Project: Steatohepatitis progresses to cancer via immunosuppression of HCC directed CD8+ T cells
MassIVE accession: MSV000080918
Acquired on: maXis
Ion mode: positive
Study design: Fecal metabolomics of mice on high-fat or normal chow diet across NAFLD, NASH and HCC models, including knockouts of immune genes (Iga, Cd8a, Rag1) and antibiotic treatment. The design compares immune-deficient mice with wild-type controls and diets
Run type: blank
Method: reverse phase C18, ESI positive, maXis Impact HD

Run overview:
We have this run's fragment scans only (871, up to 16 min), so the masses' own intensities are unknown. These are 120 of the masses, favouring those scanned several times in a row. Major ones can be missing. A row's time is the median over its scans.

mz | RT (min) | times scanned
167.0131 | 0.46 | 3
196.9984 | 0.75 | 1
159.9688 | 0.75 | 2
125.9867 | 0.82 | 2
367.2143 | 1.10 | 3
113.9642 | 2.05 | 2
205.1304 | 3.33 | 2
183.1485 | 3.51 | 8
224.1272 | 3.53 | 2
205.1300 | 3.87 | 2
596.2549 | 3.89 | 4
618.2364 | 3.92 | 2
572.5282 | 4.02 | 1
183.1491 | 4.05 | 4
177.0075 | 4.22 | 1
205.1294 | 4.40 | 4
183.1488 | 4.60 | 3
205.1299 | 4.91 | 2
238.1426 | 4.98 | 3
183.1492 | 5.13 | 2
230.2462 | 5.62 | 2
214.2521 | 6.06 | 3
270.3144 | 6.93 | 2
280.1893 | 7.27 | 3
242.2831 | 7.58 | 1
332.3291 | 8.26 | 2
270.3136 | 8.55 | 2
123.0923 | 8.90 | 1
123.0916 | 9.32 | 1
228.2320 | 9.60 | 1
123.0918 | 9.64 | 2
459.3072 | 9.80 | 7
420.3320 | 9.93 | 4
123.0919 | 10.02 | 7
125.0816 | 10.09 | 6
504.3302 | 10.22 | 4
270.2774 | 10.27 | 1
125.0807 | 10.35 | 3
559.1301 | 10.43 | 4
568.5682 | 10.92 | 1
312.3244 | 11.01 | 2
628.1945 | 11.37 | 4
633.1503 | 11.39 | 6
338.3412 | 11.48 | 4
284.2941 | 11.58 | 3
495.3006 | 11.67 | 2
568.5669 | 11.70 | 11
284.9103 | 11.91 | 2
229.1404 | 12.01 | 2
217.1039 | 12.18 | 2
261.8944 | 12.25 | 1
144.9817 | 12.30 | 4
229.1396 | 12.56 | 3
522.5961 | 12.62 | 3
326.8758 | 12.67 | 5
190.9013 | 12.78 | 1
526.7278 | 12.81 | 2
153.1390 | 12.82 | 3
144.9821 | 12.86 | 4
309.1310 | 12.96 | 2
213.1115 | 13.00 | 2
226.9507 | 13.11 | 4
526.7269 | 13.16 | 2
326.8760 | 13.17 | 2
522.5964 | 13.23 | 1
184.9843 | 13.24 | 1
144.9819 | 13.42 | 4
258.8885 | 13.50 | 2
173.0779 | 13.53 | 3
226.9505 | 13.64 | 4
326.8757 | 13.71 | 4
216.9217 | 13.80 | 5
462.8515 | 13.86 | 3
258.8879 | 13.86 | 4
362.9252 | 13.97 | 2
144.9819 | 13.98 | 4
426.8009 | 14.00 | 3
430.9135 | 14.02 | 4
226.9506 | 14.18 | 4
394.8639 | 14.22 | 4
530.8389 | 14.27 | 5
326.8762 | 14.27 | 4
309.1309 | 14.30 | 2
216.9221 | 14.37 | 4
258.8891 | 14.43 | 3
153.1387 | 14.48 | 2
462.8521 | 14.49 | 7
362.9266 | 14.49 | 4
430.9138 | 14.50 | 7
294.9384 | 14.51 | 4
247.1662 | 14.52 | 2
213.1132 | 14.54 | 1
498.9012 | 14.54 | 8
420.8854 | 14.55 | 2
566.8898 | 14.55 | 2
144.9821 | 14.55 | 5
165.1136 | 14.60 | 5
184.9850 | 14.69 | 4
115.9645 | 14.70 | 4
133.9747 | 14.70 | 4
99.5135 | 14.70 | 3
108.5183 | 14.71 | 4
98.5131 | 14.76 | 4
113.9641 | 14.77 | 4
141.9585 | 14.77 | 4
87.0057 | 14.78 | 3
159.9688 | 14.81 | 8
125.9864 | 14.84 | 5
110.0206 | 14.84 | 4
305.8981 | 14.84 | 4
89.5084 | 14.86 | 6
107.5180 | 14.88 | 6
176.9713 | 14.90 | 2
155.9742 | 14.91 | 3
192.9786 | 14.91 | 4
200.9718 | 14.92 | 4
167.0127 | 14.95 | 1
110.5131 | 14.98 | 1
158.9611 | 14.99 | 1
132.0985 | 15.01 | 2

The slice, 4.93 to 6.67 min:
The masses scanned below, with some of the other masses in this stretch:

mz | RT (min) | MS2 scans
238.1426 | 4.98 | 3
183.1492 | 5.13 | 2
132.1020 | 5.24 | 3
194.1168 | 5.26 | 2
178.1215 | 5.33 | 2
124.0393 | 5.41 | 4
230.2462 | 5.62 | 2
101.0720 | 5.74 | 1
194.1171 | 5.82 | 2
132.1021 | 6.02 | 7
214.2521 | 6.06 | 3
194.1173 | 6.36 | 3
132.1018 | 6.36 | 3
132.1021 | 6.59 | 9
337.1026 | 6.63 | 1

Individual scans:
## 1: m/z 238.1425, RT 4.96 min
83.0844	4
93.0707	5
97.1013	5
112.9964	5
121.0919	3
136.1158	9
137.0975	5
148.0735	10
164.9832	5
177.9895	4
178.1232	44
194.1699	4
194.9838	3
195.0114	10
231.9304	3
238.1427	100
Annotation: Formula candidates: C13H20NO3+ 0.24. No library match.

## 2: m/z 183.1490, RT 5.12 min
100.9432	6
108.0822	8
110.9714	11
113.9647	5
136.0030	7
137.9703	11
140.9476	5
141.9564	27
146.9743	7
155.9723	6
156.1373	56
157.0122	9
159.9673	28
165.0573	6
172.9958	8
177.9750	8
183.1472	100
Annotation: The ion is C10H19N2O+. A better scan would help confirm this.

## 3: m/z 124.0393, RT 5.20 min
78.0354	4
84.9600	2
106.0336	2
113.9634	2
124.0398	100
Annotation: C6H6NO2+; most likely C6H5NO2 as [M+H]+. No structure assigned.

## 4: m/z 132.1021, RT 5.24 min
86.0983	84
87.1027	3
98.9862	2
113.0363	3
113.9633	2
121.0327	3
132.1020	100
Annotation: Tentative composition C6H14NO2+. A better scan would help confirm this.

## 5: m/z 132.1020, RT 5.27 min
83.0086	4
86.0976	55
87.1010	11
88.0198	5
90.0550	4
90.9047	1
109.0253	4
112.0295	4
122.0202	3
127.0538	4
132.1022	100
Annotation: Tentatively Leucine, CC(C)CC(N)C(=O)O or a related isomer (C6H13NO2, [M+H]+). A better scan would help confirm this.
Assigned peaks:
  132.1022: precursor
  90.0550: C3H8NO2+ loss of C3H6
  86.0976: C5H12N+ loss of CH2O2

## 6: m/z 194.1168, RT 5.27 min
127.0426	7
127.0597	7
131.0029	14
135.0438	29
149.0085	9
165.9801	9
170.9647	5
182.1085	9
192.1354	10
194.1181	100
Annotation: Tentative composition C11H16NO2+. A better scan would help confirm this.

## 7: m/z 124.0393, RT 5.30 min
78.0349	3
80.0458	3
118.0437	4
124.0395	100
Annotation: C6H6NO2+; most likely C6H5NO2 as [M+H]+. No structure assigned.

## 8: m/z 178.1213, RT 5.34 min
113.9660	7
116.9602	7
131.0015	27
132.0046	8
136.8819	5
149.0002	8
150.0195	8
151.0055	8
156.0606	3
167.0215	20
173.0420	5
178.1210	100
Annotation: Tentative composition C11H16NO+. A better scan would help confirm this.

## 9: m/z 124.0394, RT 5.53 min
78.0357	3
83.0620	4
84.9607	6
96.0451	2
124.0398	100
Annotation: The ion is C6H6NO2+. A better scan would help confirm this.

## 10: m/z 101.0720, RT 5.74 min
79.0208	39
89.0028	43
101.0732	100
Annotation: Tentative composition C4H9N2O+.

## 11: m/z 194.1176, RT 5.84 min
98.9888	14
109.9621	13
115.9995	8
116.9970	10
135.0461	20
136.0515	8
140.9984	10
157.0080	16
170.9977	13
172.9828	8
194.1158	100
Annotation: Tentative composition C11H16NO2+. A better scan would help confirm this.

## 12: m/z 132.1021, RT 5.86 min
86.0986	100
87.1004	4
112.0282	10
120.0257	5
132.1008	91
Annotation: The ion is C6H14NO2+. A better scan would help confirm this.

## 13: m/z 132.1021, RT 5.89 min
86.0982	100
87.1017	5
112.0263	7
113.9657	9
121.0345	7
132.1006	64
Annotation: The ion is C6H14NO2+. A better scan would help confirm this.

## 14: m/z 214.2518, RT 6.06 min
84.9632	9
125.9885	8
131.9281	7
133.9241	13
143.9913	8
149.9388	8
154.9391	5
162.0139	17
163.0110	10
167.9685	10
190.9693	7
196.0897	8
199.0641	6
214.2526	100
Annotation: The ion is C14H32N+. A better scan would help confirm this.

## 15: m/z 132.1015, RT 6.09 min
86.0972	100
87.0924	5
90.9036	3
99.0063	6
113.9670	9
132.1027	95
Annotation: Tentatively Leucine, CC(C)CC(N)C(=O)O or a related isomer (C6H13NO2, [M+H]+).
Assigned peaks:
  132.1027: precursor
  86.0972: C5H12N+ loss of CH2O2

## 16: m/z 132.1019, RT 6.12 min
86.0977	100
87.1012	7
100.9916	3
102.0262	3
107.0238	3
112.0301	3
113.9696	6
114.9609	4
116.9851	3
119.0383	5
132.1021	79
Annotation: C6H14NO2+; most likely C6H13NO2 as [M+H]+. No structure assigned. A better scan would help confirm this.
Chance of each structure for C6H13NO2 [M+H]+:
  Leucine, CC(C)CC(N)C(=O)O: 0.23
  something else: 0.77
Assigned peaks:
  132.1021: precursor
  86.0977: C5H12N+ loss of CH2O2

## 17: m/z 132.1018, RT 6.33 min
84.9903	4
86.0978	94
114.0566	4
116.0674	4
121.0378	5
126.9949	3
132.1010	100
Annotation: Tentatively Leucine, CC(C)CC(N)C(=O)O or a related isomer (C6H13NO2, [M+H]+). Likely class: Carboxylic acids and derivatives. A better scan would help confirm this.
Assigned peaks:
  132.1010: precursor
  86.0978: C5H12N+ loss of CH2O2

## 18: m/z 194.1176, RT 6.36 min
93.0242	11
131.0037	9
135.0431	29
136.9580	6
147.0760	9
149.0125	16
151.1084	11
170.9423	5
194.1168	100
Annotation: Tentative composition C11H16NO2+.

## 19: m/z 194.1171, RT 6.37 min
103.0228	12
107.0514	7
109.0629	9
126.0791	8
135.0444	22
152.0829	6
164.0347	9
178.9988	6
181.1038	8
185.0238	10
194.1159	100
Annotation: Tentative composition C11H16NO2+.

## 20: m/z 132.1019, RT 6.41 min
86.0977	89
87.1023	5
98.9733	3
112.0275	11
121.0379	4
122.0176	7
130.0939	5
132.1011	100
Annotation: Tentatively Leucine, CC(C)CC(N)C(=O)O or a related isomer (C6H13NO2, [M+H]+). Likely class: Carboxylic acids and derivatives.
Assigned peaks:
  86.0977: C5H12N+ loss of CH2O2

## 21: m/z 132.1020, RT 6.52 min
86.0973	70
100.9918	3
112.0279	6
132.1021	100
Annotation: C6H14NO2+; most likely C6H13NO2 as [M+H]+. No structure assigned. Likely class: Carboxylic acids and derivatives.
Chance of each structure for C6H13NO2 [M+H]+:
  Isoleucine, CCC(C)C(N)C(=O)O: 0.26
  Leucine, CC(C)CC(N)C(=O)O: 0.05
  something else: 0.69
Assigned peaks:
  132.1021: precursor
  86.0973: C5H12N+ loss of CH2O2

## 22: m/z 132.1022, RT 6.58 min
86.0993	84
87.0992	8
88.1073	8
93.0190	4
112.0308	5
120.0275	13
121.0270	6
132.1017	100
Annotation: The ion is C6H14NO2+. A better scan would help confirm this.

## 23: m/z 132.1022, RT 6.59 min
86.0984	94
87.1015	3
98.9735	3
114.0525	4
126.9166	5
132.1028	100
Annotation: The ion is C6H14NO2+.

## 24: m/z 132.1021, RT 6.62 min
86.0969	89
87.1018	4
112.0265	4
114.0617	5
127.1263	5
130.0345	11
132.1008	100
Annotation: C6H14NO2+; most likely C6H13NO2 as [M+H]+. No structure assigned. A better scan would help confirm this.
Chance of each structure for C6H13NO2 [M+H]+:
  Leucine, CC(C)CC(N)C(=O)O: 0.41
  Isoleucine, CCC(C)C(N)C(=O)O: 0.08
  something else: 0.51
Assigned peaks:
  132.1008: precursor
  86.0969: C5H12N+ loss of CH2O2

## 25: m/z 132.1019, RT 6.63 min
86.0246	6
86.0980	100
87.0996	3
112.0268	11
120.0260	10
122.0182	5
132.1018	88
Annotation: Tentatively Leucine, CC(C)CC(N)C(=O)O or a related isomer (C6H13NO2, [M+H]+). Likely class: Carboxylic acids and derivatives.
Assigned peaks:
  132.1018: precursor
  86.0980: C5H12N+ loss of CH2O2

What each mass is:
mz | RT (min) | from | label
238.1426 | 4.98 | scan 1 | unassigned
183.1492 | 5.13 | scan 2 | probably C10H19N2O+
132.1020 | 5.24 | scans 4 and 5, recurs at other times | tentatively Leucine or an isomer, C6H13NO2 [M+H]+ (perhaps background, or a peak's tail)
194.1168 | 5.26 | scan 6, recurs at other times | tentatively C11H16NO2+ (perhaps background, or a peak's tail)
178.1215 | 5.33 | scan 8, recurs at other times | tentatively C11H16NO+ (perhaps background, or a peak's tail)
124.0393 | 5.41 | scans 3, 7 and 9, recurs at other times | probably C6H5NO2 [M+H]+ (perhaps background, or a peak's tail)
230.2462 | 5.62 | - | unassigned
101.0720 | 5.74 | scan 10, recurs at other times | tentatively C4H9N2O+ (perhaps background, or a peak's tail)
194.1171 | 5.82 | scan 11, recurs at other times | tentatively C11H16NO2+ (perhaps background, or a peak's tail)
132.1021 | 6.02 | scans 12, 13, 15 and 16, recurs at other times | tentatively Leucine or an isomer, C6H13NO2 [M+H]+ (perhaps background, or a peak's tail)
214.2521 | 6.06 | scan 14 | probably C14H32N+
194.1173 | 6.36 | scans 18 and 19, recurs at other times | tentatively C11H16NO2+ (perhaps background, or a peak's tail)
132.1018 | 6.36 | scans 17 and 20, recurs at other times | tentatively Leucine or an isomer, C6H13NO2 [M+H]+ (perhaps background, or a peak's tail)
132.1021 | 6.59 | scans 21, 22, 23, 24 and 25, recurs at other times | tentatively Leucine or an isomer, C6H13NO2 [M+H]+ (perhaps background, or a peak's tail)
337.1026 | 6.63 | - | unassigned